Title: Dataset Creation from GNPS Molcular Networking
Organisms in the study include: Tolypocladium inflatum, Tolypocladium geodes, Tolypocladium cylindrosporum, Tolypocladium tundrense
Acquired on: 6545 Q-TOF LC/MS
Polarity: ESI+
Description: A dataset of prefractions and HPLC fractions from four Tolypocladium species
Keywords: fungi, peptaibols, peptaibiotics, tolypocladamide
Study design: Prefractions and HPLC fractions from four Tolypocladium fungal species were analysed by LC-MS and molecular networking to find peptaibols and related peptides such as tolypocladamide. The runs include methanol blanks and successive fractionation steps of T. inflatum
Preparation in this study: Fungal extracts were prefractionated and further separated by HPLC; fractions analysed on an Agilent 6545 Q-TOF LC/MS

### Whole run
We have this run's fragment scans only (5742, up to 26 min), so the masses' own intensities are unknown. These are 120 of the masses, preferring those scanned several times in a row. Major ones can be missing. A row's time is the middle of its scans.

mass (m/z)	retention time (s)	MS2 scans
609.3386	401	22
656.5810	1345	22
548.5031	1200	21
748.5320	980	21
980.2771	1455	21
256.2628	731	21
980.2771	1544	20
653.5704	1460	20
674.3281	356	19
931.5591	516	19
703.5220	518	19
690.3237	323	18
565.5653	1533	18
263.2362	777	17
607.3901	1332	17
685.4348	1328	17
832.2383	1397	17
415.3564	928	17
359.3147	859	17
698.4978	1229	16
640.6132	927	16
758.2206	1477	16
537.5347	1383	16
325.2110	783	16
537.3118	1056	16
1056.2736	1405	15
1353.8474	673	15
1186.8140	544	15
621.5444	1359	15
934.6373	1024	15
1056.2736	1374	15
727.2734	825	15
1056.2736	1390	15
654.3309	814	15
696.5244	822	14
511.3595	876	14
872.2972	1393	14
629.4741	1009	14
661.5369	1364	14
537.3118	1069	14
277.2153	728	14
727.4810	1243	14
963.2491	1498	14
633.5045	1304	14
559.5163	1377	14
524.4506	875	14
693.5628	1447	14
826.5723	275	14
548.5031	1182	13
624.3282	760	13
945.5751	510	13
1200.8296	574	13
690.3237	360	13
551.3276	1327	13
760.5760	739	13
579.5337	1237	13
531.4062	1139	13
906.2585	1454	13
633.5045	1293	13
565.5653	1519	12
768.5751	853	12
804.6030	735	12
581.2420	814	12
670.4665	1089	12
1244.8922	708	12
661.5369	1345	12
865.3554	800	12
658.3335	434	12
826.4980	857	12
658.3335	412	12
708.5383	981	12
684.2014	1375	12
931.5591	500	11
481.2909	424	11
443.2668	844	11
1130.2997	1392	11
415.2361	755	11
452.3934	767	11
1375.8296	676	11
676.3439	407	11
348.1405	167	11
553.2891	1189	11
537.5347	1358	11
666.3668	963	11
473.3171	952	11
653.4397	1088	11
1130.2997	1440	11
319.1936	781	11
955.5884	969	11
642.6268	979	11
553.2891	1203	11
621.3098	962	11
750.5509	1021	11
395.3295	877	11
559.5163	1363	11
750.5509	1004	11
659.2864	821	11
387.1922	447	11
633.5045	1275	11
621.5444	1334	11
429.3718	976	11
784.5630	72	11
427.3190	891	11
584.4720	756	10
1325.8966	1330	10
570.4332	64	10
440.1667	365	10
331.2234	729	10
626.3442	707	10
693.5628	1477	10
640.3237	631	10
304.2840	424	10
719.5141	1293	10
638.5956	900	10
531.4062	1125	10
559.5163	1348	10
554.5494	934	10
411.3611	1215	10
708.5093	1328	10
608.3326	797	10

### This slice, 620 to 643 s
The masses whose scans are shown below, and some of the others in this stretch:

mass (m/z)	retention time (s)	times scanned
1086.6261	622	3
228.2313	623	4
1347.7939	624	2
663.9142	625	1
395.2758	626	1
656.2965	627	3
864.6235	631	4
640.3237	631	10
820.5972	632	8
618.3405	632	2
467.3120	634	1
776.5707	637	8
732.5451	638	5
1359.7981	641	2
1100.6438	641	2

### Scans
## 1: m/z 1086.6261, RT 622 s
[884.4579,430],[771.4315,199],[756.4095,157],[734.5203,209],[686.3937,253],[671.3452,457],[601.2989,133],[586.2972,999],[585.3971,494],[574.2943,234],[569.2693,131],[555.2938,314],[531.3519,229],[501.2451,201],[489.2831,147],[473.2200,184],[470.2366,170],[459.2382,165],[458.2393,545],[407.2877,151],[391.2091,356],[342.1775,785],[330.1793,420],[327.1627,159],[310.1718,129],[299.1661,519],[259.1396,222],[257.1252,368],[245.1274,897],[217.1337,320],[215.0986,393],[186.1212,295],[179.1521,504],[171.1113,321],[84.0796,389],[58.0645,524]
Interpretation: Low-mass fragments fit 84.0796 C5H10N+, 58.0645 C3H8N+. Possible markers: 84.0796 (lysine or pipecolate immonium).

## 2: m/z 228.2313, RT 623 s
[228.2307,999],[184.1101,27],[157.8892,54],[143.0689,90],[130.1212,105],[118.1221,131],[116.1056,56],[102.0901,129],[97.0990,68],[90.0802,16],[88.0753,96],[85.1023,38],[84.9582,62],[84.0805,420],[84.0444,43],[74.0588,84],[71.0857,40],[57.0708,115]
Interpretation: Likely formula C14H29NO ([M+H]+, ion C14H30NO+).
Ranked candidates for C14H29NO [M+H]+: Tetradecanamide, CCCCCCCCCCCCCC(N)=O: 0.44; N-heptylheptanamide, CCCCCCCNC(=O)CCCCCC: 0.05; NN-Dimethyllauramide, CCCCCCCCCCCC(=O)N(C)C: 0.05; not listed: 0.46
Assigned peaks: 57.0708: C4H9+; 71.0857: C5H11+; 84.0805: C5H10N+; 88.0753: C4H10NO+; 118.1221: C6H16NO+; 228.2307: C14H30NO+ precursor

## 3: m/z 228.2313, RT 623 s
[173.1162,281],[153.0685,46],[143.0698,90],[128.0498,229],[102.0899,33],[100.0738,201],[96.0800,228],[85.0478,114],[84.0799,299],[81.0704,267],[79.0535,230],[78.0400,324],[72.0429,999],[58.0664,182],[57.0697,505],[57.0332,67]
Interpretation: Best ion formula, uncertain: C14H30NO+.

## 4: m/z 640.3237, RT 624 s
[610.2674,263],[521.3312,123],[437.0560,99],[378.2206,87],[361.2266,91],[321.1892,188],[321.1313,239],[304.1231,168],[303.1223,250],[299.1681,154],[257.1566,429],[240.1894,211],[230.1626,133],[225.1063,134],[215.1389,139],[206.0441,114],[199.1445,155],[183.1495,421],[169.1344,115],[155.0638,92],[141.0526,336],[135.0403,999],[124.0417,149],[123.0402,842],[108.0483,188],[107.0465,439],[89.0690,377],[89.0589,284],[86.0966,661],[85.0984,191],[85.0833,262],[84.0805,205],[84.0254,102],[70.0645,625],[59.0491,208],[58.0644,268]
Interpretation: Low-mass fragments fit 169.1344 C9H17N2O+, 89.0589 C4H9O2+, 86.0966 C5H12N+, 84.0805 C5H10N+, 70.0645 C4H8N+, 59.0491 C3H7O+, 58.0644 C3H8N+. Possible markers: 89.0589 (polyethylene glycol unit), 86.0966 (leucine or isoleucine immonium), 84.0805 (lysine or pipecolate immonium).

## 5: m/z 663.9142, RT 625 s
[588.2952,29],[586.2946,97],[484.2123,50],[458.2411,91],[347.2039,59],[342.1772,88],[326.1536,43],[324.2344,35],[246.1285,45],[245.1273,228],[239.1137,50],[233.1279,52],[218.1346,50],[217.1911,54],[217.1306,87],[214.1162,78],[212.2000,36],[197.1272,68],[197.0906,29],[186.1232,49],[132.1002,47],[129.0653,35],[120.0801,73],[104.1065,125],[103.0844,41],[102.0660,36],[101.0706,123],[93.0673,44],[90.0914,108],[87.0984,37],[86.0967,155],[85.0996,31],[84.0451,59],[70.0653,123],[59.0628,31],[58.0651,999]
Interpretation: Low-mass fragments fit 120.0801 C8H10N+, 104.1065 C5H14NO+, 101.0706 C4H9N2O+, 90.0914 C4H12NO+, 86.0967 C5H12N+, 84.0451 C4H6NO+, 70.0653 C4H8N+, 58.0651 C3H8N+. Possible markers: 86.0967 (leucine or isoleucine immonium).

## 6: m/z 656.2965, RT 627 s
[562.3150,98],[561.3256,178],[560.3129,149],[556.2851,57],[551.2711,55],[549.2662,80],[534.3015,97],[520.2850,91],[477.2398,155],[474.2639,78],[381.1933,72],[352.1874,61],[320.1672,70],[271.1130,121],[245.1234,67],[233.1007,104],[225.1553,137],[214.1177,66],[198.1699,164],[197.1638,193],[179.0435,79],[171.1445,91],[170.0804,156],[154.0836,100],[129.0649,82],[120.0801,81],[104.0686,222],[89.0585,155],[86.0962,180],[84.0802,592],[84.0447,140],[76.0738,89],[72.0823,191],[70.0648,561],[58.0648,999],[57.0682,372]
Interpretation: Low-mass fragments fit 129.0649 C5H9N2O2+, 120.0801 C8H10N+, 86.0962 C5H12N+, 84.0802 C5H10N+, 84.0447 C4H6NO+, 70.0648 C4H8N+, 58.0648 C3H8N+. Possible markers: 86.0962 (leucine or isoleucine immonium), 84.0802 (lysine or pipecolate immonium), 70.0648 (proline immonium).

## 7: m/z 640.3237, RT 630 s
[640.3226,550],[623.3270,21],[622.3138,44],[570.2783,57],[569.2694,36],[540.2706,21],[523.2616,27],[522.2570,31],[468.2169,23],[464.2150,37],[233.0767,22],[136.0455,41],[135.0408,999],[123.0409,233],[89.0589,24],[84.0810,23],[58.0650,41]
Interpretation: Best formula C32H42FN7O6 as [M+H]+; not identified further.
Assigned peaks: 58.0650: C3H8N+; 570.2783: C31H36N7O4+; 622.3138: C32H41FN7O5+ (loss of H2O); 640.3226: C32H43FN7O6+ precursor

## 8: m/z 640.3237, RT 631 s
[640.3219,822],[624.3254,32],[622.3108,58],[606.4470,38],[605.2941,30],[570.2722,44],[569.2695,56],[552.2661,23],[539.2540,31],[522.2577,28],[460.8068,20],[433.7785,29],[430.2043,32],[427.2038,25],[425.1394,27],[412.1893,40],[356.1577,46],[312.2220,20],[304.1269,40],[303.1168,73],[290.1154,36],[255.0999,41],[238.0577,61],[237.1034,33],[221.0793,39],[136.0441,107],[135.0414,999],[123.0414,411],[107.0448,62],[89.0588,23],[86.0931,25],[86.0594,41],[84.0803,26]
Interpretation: Ion C33H41F3N7O3+; neutral C33H40F3N7O3, RDBE 16; structure open.
Assigned peaks: 86.0594: C4H8NO+; 107.0448: C2H7N2O3+; 238.0577: C11H7F3N3+; 622.3108: C33H39F3N7O2+ (loss of H2O); 640.3219: C33H41F3N7O3+ precursor

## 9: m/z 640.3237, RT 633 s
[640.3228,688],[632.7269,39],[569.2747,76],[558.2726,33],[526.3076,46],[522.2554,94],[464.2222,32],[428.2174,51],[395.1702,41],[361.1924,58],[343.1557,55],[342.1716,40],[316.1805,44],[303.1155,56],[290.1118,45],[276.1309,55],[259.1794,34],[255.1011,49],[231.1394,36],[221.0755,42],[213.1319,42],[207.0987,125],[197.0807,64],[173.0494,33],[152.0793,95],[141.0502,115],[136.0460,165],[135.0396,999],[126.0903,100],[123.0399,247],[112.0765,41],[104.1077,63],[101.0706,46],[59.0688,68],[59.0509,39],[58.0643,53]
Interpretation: Low-mass fragments fit 104.1077 C5H14NO+, 58.0643 C3H8N+.

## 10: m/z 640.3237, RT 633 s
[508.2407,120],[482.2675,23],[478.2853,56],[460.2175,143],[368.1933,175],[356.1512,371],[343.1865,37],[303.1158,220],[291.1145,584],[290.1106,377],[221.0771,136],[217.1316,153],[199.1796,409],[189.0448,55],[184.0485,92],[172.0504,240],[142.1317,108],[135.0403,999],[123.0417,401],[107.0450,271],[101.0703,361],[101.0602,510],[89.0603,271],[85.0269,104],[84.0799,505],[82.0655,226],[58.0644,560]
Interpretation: Low-mass fragments fit 101.0703 C4H9N2O+, 101.0602 C5H9O2+, 89.0603 C4H9O2+, 84.0799 C5H10N+, 82.0655 C5H8N+, 58.0644 C3H8N+. Possible markers: 89.0603 (polyethylene glycol unit), 84.0799 (lysine or pipecolate immonium).

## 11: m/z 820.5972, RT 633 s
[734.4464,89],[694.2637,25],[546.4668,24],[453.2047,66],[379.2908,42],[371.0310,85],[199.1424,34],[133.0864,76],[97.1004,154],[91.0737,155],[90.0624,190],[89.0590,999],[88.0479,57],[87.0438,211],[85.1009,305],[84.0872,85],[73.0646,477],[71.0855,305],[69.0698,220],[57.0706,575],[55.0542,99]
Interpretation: Best ion formula, uncertain: C40H86NO15+.
Ranked candidates for C40H82O15 [M+NH4]+: CCCCCCCCCCCCOCCOCCOCCOCCOCCOCCOCCOCCOCCOCCOCCOCCOCCOCCO: 0.36; CCCCCCCCCCOCCOCCOCCOCCOCCOCCOCCOCCOCCOCCOCCOCCOCCOCCOCC (in silico): 0.03; not listed: 0.61
Assigned peaks: 55.0542: C4H7+; 57.0706: C4H9+; 69.0698: C5H9+; 71.0855: C5H11+; 73.0646: C4H9O+; 85.1009: C6H13+; 87.0438: C4H7O2+; 89.0590: C4H9O2+; 97.1004: C7H13+; 133.0864: C6H13O3+

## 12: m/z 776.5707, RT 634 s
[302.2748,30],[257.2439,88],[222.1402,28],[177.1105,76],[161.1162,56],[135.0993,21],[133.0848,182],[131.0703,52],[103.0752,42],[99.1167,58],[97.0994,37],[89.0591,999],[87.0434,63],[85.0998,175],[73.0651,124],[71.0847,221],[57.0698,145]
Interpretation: Likely formula C38H78O14 ([M+NH4]+, ion C38H82NO14+).
Ranked candidates for C38H78O14 [M+NH4]+: CCCCCCCCCCCCOCCOCCOCCOCCOCCOCCOCCOCCOCCOCCOCCOCCOCCO: 0.47; not listed: 0.53
Assigned peaks: 57.0698: C4H9+; 71.0847: C5H11+; 73.0651: C4H9O+; 87.0434: C4H7O2+; 89.0591: C4H9O2+; 99.1167: C7H15+; 103.0752: C5H11O2+; 131.0703: C6H11O3+; 133.0848: C6H13O3+; 161.1162: C8H17O3+

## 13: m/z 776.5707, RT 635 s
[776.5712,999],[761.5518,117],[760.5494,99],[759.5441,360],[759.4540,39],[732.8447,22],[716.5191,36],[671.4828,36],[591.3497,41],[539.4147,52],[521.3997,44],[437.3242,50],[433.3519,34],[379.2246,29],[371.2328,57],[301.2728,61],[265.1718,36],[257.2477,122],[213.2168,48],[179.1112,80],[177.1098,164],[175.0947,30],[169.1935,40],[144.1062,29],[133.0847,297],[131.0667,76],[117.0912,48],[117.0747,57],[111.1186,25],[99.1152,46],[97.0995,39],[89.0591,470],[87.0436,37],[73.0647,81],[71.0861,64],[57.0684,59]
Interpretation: Tentatively CCCCCCCCCCCCOCCOCCOCCOCCOCCOCCOCCOCCOCCOCCOCCOCCOCCO or a related isomer (C38H78O14, [M+NH4]+). This scan alone may not settle the call.
Assigned peaks: 71.0861: C5H11+; 73.0647: C4H9O+; 87.0436: C4H7O2+; 89.0591: C4H9O2+; 117.0912: C6H13O2+; 257.2477: C16H33O2+; 301.2728: C18H37O3+; 379.2246: C25H31O3+; 539.4147: C28H59O9+; 716.5191: C35H74NO13+ (loss of C3H8O); 759.5441: C38H79O14+ (loss of NH3); 776.5712: C38H82NO14+ precursor

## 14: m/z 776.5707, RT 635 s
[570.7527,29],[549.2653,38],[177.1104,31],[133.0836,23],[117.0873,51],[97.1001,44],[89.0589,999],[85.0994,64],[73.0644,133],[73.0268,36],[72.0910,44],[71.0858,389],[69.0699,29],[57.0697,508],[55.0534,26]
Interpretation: Likely formula C38H78O14 ([M+NH4]+, ion C38H82NO14+).
Ranked candidates for C38H78O14 [M+NH4]+: CCCCCCCCCCCCOCCOCCOCCOCCOCCOCCOCCOCCOCCOCCOCCOCCOCCO: 0.47; not listed: 0.53
Assigned peaks: 57.0697: C4H9+; 71.0858: C5H11+; 73.0644: C4H9O+; 89.0589: C4H9O2+; 97.1001: C7H13+

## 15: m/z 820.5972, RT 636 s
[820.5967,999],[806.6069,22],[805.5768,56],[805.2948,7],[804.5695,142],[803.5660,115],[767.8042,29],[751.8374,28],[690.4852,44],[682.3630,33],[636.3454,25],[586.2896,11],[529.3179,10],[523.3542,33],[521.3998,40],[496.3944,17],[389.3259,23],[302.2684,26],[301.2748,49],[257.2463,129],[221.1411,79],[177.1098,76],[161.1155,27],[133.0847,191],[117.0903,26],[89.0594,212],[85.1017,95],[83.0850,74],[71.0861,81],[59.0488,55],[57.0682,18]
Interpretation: Ion formula C40H86NO15+; adduct and structure open.
Assigned peaks: 59.0488: C3H7O+; 71.0861: C5H11+; 83.0850: C6H11+; 85.1017: C6H13+; 89.0594: C4H9O2+; 117.0903: C6H13O2+; 133.0847: C6H13O3+; 221.1411: C13H19NO2+•; 257.2463: C16H33O2+; 301.2748: C18H37O3+; 302.2684: C17H36NO3+; 389.3259: C22H45O5+; 804.5695: C39H82NO15+ (loss of CH4); 820.5967: C40H86NO15+ precursor

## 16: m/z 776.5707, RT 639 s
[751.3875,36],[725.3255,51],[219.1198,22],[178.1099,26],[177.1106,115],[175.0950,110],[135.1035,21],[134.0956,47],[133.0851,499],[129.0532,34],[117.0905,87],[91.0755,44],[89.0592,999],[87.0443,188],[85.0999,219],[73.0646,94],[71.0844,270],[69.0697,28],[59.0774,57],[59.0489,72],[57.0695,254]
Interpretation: Likely formula C38H78O14 ([M+NH4]+, ion C38H82NO14+).
Ranked candidates for C38H78O14 [M+NH4]+: CCCCCCCCCCCCOCCOCCOCCOCCOCCOCCOCCOCCOCCOCCOCCOCCOCCO: 0.47; not listed: 0.53
Assigned peaks: 57.0695: C4H9+; 59.0489: C3H7O+; 71.0844: C5H11+; 73.0646: C4H9O+; 87.0443: C4H7O2+; 89.0592: C4H9O2+; 91.0755: C4H11O2+; 117.0905: C6H13O2+; 133.0851: C6H13O3+

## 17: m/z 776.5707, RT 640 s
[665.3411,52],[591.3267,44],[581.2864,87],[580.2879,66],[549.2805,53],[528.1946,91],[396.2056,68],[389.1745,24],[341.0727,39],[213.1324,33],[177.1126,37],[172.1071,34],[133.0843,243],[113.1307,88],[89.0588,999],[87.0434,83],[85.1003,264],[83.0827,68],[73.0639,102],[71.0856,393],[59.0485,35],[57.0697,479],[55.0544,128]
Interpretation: Likely formula C38H78O14 ([M+NH4]+, ion C38H82NO14+).
Ranked candidates for C38H78O14 [M+NH4]+: CCCCCCCCCCCCOCCOCCOCCOCCOCCOCCOCCOCCOCCOCCOCCOCCOCCO: 0.47; not listed: 0.53
Assigned peaks: 55.0544: C4H7+; 57.0697: C4H9+; 71.0856: C5H11+; 73.0639: C4H9O+; 85.1003: C6H13+; 87.0434: C4H7O2+; 89.0588: C4H9O2+

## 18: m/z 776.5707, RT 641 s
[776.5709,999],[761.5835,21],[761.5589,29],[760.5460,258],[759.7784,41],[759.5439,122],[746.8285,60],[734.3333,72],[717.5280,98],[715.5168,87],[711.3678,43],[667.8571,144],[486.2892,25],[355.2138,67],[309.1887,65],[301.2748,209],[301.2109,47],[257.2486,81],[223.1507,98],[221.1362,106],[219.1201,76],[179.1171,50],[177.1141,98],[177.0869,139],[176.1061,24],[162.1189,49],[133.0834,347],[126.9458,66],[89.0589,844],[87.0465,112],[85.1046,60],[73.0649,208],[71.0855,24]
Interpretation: [M+NH4]+ of C38H78O14; probably CCCCCCCCCCCCOCCOCCOCCOCCOCCOCCOCCOCCOCCOCCOCCOCCOCCO or a near isomer.
Assigned peaks: 73.0649: C4H9O+; 89.0589: C4H9O2+; 177.1141: C11H15NO+•; 257.2486: C16H33O2+; 301.2748: C18H37O3+; 309.1887: C14H29O7+; 715.5168: C36H75O13+ (loss of C2H7NO); 759.5439: C38H79O14+ (loss of NH3); 776.5709: C38H82NO14+ precursor

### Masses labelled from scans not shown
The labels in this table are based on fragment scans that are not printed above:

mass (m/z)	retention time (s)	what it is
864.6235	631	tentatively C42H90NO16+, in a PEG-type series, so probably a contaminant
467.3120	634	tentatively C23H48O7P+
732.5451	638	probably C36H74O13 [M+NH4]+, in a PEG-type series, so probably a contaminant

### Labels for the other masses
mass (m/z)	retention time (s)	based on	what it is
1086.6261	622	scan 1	not assigned
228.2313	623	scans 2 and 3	probably C14H29NO [M+H]+
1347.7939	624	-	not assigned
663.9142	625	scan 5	not assigned
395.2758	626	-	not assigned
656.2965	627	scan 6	not assigned
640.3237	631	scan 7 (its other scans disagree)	probably C32H42FN7O6 [M+H]+
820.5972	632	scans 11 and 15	tentatively C40H86NO15+, in a PEG-type series, so probably a contaminant
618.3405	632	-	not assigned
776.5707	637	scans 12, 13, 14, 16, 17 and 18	likely CCCCCCCCCCCCOCCOCCOCCOCCOCCOCCOCCOCCOCCOCCOCCOCCOCCO or an isomer, C38H78O14 [M+NH4]+, usually a lab contaminant
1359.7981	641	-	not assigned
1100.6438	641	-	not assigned